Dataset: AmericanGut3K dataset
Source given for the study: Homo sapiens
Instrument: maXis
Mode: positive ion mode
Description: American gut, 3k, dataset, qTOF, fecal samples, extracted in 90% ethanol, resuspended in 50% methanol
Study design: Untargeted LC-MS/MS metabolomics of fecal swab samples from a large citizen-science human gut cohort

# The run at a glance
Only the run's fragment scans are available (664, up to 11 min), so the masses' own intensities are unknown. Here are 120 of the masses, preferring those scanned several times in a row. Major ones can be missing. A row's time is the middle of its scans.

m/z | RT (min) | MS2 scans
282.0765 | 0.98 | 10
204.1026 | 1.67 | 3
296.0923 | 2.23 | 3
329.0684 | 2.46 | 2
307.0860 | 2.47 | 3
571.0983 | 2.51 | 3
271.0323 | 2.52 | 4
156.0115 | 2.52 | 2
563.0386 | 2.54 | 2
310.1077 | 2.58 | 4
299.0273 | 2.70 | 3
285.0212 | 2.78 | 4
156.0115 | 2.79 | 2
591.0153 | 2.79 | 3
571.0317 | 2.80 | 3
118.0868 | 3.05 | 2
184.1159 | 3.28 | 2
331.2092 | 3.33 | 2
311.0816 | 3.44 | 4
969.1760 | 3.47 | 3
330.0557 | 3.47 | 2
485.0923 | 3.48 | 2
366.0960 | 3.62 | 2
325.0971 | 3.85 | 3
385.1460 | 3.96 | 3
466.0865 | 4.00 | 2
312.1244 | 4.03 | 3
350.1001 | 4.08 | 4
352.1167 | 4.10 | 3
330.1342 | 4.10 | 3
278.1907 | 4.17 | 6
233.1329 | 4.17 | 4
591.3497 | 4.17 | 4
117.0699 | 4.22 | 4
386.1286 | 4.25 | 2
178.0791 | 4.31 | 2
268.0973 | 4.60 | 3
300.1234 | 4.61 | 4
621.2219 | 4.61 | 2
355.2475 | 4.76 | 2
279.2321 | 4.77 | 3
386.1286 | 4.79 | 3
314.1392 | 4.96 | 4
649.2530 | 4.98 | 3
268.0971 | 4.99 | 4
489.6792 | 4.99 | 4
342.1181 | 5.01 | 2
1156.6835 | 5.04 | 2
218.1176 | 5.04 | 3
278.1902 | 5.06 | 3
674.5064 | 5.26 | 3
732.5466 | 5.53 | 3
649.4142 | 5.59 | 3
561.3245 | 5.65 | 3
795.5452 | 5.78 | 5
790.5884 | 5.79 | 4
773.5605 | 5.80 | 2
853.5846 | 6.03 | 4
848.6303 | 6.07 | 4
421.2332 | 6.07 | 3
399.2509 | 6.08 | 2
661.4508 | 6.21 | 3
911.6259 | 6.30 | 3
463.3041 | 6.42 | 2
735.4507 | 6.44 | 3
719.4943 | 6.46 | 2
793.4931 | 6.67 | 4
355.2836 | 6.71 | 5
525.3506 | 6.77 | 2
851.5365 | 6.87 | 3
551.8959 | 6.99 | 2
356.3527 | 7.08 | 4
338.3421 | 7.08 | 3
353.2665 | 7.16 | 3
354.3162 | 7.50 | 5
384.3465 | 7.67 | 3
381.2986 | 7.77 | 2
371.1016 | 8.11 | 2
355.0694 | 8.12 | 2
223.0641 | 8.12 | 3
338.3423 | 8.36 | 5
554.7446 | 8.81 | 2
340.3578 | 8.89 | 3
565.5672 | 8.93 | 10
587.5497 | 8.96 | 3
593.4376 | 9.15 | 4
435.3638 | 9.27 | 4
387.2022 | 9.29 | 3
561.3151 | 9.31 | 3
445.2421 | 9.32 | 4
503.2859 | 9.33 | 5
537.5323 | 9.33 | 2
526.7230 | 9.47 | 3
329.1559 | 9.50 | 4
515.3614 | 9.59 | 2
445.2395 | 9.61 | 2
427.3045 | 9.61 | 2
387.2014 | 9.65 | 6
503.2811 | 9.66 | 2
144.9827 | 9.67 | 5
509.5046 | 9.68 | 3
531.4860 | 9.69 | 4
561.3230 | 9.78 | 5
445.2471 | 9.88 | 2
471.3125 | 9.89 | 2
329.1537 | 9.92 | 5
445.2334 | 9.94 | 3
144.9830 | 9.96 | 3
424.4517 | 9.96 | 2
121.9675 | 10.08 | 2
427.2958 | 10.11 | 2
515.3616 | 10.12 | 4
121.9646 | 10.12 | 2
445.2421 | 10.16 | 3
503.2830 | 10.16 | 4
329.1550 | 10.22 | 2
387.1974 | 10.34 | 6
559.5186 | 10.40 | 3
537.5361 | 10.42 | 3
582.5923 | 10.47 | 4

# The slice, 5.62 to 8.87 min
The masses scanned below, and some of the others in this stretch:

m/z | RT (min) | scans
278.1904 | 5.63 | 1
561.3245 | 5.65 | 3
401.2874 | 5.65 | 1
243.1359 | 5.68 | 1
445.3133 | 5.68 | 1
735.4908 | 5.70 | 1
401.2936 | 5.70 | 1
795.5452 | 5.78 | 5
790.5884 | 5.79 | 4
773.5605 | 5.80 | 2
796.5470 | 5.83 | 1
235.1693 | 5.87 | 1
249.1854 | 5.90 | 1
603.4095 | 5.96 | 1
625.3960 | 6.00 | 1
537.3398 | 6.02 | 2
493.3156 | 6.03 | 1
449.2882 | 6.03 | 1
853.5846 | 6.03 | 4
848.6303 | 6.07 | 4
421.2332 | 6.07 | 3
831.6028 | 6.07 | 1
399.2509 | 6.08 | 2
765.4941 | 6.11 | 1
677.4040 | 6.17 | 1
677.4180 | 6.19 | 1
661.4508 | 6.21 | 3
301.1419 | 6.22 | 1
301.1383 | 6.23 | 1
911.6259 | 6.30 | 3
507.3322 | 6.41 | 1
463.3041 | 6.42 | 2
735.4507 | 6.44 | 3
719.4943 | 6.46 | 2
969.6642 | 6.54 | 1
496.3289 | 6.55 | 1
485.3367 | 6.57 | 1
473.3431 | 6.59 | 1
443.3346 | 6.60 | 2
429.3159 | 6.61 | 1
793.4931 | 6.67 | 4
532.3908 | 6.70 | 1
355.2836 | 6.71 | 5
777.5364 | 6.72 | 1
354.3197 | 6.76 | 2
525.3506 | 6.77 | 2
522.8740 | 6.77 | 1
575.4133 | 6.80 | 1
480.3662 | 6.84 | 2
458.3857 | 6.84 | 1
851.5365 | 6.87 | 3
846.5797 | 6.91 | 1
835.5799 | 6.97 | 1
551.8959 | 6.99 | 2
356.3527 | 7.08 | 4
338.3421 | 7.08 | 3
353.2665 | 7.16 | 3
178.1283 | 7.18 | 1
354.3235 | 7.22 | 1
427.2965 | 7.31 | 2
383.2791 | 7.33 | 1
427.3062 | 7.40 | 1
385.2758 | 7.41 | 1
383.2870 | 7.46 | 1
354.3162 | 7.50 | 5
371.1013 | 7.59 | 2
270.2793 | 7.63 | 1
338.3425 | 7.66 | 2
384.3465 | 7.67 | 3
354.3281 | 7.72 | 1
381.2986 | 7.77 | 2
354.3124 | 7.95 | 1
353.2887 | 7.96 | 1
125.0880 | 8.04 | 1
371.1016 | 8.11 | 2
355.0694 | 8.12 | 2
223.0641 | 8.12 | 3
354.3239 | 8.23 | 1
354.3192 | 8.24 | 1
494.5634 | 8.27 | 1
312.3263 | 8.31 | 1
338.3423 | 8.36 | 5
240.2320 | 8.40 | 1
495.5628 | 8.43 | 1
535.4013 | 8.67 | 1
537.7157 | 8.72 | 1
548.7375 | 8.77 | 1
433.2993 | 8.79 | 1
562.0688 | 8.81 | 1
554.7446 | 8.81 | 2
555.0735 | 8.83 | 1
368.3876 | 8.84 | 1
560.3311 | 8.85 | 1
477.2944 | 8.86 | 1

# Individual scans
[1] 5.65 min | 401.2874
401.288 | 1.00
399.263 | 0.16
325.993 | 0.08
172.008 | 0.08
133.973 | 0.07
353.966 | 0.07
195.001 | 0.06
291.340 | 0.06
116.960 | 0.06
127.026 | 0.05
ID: Composition C20H42NaO6+; not identified further. This ion alone may not settle the call.

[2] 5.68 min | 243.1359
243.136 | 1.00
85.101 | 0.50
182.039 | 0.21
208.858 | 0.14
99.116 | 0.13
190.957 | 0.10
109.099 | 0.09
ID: Tentative composition C14H20NaO2+. This scan alone may not settle the call. (p = 0.82).
Peak assignments: 243.136 = precursor; 99.116 = C7H15+; 85.101 = C6H13+

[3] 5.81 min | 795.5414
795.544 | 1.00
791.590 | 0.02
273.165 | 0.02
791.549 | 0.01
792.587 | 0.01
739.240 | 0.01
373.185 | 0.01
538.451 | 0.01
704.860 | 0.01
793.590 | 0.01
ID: Tentative composition C39H80NaO14+. This ion alone may not settle the call.

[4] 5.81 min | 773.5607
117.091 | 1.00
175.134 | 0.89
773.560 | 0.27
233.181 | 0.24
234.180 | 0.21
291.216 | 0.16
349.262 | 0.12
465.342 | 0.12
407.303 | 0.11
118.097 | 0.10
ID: Tentative composition C39H81O14+. This scan alone may not settle the call.

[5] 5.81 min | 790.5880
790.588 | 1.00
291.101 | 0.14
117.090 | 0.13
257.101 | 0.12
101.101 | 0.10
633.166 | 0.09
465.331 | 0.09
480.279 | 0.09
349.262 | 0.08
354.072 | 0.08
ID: Tentative composition C39H84NO14+. This scan alone may not settle the call.

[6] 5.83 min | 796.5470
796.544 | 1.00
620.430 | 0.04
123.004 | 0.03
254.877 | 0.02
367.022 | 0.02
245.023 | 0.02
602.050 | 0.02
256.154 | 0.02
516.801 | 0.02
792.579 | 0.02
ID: Tentative composition C42H80NNaO9P+. This ion alone may not settle the call.

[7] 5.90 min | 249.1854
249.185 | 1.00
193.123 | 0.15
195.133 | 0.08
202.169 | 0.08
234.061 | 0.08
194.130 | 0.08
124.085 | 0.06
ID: Tentative composition C16H25O2+.

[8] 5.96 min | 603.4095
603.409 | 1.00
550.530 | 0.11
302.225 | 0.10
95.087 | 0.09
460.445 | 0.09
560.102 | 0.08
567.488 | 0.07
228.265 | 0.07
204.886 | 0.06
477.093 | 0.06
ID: Tentative composition C30H60NaO10+. This ion alone may not settle the call.

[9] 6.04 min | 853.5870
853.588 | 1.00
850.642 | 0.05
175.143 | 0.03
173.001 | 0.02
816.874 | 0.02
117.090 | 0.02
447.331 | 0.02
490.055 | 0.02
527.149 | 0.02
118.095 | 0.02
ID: Tentative composition C42H86NaO15+. This ion alone may not settle the call.

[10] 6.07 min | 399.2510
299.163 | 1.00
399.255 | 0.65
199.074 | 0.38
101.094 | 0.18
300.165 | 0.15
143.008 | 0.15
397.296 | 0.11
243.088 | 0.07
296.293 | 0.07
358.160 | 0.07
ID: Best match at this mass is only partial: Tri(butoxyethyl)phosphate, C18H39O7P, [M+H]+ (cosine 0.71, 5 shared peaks).

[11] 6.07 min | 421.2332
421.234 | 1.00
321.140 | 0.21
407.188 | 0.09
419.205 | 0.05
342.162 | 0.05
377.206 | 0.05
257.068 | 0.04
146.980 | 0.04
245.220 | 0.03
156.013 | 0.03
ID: Composition C18H39NaO7P+; not identified further.

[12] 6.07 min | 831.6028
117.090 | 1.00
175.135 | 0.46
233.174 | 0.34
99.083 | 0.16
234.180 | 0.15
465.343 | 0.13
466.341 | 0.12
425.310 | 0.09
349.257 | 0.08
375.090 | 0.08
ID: Tentatively CC(O)COC(C)COC(C)COC(C)COC(C)COC(C)COC(C)COC(C)COC(C)COC(C)COC(C)COC(C)COC(C)COC(C)CO (C42H86O15, [M+H]+). This scan alone may not settle the call. (p = 0.66).
Peak assignments: 465.343 = C24H49O8+; 425.310 = C21H45O8+; 349.257 = C18H37O6+; 233.174 = C12H25O4+; 117.090 = C6H13O2+
Structure candidates for C42H86O15 [M+H]+, most likely first: 66% CC(O)COC(C)COC(C)COC(C)COC(C)COC(C)COC(C)COC(C)COC(C)COC(C)COC(C)COC(C)COC(C)COC(C)CO; 34% other

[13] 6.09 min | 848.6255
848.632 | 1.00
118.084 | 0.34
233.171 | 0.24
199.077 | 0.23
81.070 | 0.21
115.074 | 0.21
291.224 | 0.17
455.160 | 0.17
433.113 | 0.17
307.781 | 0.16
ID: Comes out with scan 12, and the two masses fit one molecule, C42H86O15, as [M+H]+ there and [M+NH4]+ here. That would make the ion C42H90NO15+.

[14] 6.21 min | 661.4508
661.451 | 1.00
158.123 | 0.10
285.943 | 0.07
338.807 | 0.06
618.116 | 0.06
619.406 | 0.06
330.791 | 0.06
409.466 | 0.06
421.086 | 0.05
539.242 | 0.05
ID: Tentative composition C35H65O11+. This scan alone may not settle the call.

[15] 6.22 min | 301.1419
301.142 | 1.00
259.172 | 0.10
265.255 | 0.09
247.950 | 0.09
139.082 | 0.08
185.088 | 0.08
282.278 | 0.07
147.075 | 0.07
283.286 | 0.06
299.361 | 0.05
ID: Tentative composition C16H22NaO4+. This scan alone may not settle the call.

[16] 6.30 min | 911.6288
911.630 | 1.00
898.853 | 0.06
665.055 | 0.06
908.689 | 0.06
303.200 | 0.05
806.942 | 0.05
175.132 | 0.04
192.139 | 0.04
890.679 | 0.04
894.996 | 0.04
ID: Composition C45H92NaO16+; not identified further. This ion alone may not settle the call.

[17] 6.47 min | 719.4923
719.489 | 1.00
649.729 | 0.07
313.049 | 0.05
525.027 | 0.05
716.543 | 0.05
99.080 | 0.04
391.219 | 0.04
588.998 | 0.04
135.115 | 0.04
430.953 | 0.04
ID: Tentative composition C36H72NaO12+. This ion alone may not settle the call.

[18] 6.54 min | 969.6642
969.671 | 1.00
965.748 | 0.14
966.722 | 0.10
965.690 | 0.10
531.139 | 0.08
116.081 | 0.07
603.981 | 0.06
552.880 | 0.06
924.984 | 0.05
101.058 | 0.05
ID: Tentative composition C48H98NaO17+. This ion alone may not settle the call.

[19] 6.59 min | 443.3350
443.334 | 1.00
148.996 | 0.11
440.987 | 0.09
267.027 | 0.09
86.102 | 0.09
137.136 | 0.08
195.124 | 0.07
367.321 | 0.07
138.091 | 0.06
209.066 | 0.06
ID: Tentative composition C23H48NaO6+. This ion alone may not settle the call.

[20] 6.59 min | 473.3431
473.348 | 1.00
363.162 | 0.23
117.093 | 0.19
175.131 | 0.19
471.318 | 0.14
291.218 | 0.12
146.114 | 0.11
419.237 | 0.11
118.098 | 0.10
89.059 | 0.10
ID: Low-mass fragments fit 118.098 C4H12N3O+, 89.059 C4H9O2+.

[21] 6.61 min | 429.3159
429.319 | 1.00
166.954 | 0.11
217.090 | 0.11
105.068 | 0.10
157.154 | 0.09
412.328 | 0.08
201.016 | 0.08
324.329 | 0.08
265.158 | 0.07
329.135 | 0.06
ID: Tentative composition C22H46NaO6+. This ion alone may not settle the call.

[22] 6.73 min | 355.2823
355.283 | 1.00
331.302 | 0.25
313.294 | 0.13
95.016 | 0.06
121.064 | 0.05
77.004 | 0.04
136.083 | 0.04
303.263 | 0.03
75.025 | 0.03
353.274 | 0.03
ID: Tentative composition C21H39O4+. This scan alone may not settle the call.

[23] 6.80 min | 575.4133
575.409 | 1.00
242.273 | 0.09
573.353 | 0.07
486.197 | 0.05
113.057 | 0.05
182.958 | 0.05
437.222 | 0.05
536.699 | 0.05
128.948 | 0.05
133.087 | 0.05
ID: Tentative composition C29H60NaO9+. This ion alone may not settle the call.

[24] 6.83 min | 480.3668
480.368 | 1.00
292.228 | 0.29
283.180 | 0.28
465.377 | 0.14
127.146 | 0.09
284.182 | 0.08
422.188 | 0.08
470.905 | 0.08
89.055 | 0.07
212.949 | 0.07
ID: Tentative composition C26H51NNaO5+. This ion alone may not settle the call.

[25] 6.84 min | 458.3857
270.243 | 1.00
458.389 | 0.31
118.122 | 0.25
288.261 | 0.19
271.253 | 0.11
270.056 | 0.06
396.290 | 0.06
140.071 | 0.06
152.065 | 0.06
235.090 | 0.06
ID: Tentative composition C26H52NO5+. This scan alone may not settle the call. (p = 0.83).
Peak assignments: 458.389 = precursor; 270.243 = C16H32NO2+; 140.071 = C7H10NO2+; 118.122 = C6H16NO+

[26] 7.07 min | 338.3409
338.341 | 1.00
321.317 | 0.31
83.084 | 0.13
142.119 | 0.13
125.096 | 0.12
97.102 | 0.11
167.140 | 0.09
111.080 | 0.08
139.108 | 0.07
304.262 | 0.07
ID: Tentative composition C22H44NO+.

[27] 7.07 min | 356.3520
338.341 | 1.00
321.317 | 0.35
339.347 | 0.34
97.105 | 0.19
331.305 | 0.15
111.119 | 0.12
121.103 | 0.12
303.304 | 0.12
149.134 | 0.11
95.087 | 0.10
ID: Ion C22H46NO2+, likely [M+H]+ of C22H45NO2; structure open. This scan alone may not settle the call. (p = 0.76).
Peak assignments: 338.341 = C22H44NO+; 303.304 = C22H39+

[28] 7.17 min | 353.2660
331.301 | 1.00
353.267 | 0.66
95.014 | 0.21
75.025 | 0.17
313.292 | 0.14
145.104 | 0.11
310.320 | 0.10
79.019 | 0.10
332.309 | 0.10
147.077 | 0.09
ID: Composition C19H38NaO4+; not identified further. This ion alone may not settle the call. Much of the strong signal is not assigned to this ion.

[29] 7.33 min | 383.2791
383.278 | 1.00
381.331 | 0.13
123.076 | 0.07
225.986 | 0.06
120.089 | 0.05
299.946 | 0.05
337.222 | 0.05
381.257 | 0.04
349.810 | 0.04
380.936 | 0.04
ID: Tentative composition C22H39O5+. This scan alone may not settle the call.

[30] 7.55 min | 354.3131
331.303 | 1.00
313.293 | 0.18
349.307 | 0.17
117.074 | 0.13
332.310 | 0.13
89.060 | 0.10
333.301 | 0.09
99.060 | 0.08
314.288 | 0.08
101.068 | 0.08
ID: Low-mass fragments fit 89.060 C4H9O2+.

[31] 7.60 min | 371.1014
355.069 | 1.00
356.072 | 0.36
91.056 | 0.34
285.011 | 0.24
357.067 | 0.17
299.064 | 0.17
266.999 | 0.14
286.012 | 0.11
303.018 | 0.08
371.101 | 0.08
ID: Reads as siloxane background ion. (p = 0.95)

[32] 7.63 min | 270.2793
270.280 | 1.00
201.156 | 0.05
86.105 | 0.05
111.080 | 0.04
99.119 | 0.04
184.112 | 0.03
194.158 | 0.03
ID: Composition C17H36NO+; not identified further. This scan alone may not settle the call.

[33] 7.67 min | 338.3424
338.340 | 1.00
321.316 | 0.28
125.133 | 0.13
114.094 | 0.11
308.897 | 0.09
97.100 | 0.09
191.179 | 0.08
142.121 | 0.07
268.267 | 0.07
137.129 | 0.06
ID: Tentatively the lipid FA 22:1 amide (C22H43NO, [M+H]+).

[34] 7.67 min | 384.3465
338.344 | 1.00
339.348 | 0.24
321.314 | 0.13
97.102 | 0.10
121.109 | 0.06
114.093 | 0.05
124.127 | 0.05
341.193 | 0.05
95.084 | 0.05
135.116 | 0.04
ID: Tentative composition C23H46NO3+. This scan alone may not settle the call.

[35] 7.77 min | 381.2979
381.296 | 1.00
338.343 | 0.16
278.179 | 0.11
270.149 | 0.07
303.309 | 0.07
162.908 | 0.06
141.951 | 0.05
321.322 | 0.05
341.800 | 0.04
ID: Tentative composition C23H41O4+. This scan alone may not settle the call.

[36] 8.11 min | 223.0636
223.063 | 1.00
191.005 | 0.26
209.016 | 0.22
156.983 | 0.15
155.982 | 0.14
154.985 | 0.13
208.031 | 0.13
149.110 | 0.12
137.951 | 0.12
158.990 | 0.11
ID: Tentative composition C9H19S3+. This scan alone may not settle the call. Much of the strong signal is not assigned to this ion.

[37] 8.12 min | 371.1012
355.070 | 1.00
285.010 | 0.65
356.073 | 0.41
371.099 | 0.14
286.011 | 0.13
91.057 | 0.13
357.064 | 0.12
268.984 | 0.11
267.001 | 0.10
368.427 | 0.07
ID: Reads as siloxane background ion. (p = 0.95)

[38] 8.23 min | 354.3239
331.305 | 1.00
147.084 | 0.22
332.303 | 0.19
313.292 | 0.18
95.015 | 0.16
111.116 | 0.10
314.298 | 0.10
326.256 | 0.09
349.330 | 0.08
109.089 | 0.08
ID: Low-mass fragments fit 111.116 C8H15+.

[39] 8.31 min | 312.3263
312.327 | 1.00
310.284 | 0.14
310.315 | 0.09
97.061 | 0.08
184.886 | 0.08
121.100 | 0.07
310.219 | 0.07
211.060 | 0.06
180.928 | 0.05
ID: Tentative composition C20H42NO+. This scan alone may not settle the call.

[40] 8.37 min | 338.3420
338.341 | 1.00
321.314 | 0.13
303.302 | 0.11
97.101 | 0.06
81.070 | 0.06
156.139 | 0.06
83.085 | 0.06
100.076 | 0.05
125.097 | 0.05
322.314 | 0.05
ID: Ion C22H44NO+, likely [M+H]+ of C22H43NO; structure open. (p = 0.88). Likely class: Fatty Acyls.
Peak assignments: 338.341 = precursor; 321.314 = C22H41O+; 303.302 = C22H39+; 156.139 = C9H18NO+; 100.076 = C5H10NO+; 97.101 = C7H13+; 83.085 = C6H11+; 81.070 = C6H9+

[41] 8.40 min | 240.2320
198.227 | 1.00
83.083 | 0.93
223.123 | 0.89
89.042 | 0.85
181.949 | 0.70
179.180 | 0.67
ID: Tentative composition C15H30NO+. Much of the strong signal is not assigned to this ion.

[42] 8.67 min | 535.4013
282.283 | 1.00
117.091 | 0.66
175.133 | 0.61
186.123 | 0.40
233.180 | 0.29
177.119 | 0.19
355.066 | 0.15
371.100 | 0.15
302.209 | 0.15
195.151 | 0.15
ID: Low-mass fragments fit 117.091 C6H13O2+.

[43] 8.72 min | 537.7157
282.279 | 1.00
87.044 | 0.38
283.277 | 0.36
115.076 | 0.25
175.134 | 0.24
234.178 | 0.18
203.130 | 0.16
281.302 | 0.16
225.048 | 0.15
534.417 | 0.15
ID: Low-mass fragments fit 115.076 C6H11O2+, 87.044 C4H7O2+.

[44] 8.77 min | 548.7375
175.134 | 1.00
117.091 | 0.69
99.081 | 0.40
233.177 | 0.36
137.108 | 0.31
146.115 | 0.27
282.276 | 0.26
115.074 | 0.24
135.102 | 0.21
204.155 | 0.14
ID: Low-mass fragments fit 137.108 C8H13N2+, 135.102 C6H15O3+, 99.081 C6H11O+.

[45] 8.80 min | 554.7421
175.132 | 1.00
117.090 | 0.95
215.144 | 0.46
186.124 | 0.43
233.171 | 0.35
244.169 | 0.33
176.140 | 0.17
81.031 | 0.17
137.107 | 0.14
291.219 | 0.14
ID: Low-mass fragments fit 137.107 C8H13N2+.

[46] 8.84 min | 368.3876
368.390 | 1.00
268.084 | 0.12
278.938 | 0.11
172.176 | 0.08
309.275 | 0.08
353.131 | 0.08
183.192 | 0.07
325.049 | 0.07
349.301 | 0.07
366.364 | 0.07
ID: Tentative composition C24H50NO+. This scan alone may not settle the call.

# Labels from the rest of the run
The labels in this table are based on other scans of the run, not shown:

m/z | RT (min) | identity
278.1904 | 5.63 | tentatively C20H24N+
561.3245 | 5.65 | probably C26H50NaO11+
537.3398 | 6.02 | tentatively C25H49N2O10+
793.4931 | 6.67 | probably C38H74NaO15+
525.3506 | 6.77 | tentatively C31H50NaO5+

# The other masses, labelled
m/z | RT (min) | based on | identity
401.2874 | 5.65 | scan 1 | probably C20H42NaO6+
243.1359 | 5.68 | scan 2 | tentatively C14H20NaO2+
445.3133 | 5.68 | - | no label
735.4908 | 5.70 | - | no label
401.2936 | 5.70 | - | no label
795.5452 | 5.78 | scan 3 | tentatively C39H80NaO14+
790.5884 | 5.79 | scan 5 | tentatively C39H84NO14+
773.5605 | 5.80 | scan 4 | tentatively C39H81O14+
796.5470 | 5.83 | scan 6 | tentatively C42H80NNaO9P+
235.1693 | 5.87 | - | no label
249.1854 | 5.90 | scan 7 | tentatively C16H25O2+
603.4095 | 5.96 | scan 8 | tentatively C30H60NaO10+
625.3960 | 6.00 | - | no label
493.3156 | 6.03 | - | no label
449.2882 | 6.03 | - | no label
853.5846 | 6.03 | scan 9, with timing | probably [M+Na]+ of the molecule that gives 831.6028 (C42H86O15), usually a lab contaminant
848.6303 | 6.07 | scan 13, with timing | probably [M+NH4]+ of the molecule that gives 831.6028 (C42H86O15), usually a lab contaminant
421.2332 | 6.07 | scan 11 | probably C18H39NaO7P+
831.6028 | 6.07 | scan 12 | tentatively CC(O)COC(C)COC(C)COC(C)COC(C)COC(C)COC(C)COC(C)COC(C)COC(C)COC(C)COC(C)COC(C)COC(C)CO, C42H86O15 [M+H]+, usually a lab contaminant
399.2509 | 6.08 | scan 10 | no label
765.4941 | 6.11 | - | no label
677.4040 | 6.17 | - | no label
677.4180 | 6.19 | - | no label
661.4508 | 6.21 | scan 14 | tentatively C35H65O11+
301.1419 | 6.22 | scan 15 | tentatively C16H22NaO4+
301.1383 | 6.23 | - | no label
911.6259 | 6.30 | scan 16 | probably C45H92NaO16+
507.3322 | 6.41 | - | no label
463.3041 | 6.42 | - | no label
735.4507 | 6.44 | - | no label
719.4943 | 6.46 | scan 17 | tentatively C36H72NaO12+
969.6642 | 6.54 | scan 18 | tentatively C48H98NaO17+
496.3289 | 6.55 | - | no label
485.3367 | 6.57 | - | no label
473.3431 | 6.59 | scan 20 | no label
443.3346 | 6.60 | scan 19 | tentatively C23H48NaO6+
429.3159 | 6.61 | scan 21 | tentatively C22H46NaO6+
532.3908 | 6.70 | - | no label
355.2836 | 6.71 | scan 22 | tentatively C21H39O4+
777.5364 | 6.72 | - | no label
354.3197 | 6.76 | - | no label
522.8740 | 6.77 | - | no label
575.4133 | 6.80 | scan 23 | tentatively C29H60NaO9+
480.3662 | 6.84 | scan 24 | tentatively C26H51NNaO5+
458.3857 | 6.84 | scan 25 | tentatively C26H52NO5+
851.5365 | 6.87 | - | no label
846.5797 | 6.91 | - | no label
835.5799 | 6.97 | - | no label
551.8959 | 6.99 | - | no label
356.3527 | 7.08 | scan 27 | probably C22H45NO2 [M+H]+
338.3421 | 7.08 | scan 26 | tentatively C22H44NO+
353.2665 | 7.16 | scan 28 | probably C19H38NaO4+ (the spectrum may be mixed)
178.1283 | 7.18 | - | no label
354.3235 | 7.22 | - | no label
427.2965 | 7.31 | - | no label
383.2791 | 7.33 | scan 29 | tentatively C22H39O5+
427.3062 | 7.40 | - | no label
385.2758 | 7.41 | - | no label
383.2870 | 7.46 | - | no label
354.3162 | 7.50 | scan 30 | no label
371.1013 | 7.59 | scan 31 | probably a siloxane background ion
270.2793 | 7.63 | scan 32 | probably C17H36NO+
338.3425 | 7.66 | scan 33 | tentatively FA 22:1 amide, C22H43NO [M+H]+, usually a lab contaminant
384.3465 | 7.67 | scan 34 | tentatively C23H46NO3+
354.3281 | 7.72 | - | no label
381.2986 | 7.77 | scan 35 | tentatively C23H41O4+
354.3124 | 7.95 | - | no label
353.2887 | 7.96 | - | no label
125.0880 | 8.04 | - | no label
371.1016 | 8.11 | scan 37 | probably a siloxane background ion
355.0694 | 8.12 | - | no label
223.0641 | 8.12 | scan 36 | tentatively C9H19S3+ (the spectrum may be mixed)
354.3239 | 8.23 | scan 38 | no label
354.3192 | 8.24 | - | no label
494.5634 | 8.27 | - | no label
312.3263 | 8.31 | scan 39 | tentatively C20H42NO+
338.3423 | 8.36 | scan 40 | probably C22H43NO [M+H]+
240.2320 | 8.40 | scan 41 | tentatively C15H30NO+ (the spectrum may be mixed)
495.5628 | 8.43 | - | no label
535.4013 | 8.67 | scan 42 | no label
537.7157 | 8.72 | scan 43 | no label
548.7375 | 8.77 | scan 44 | no label
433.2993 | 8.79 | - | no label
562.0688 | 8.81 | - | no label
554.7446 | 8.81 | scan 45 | no label
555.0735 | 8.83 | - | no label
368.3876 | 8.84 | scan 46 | tentatively C24H50NO+
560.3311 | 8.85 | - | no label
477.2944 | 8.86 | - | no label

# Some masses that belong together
- At 6.07 min, 3 masses probably come from one molecule, tentatively CC(O)COC(C)COC(C)COC(C)COC(C)COC(C)COC(C)COC(C)COC(C)COC(C)COC(C)COC(C)COC(C)COC(C)CO (C42H86O15), usually a lab contaminant: 831.6028 [M+H]+, 853.5846 [M+Na]+ and 848.6303 [M+NH4]+.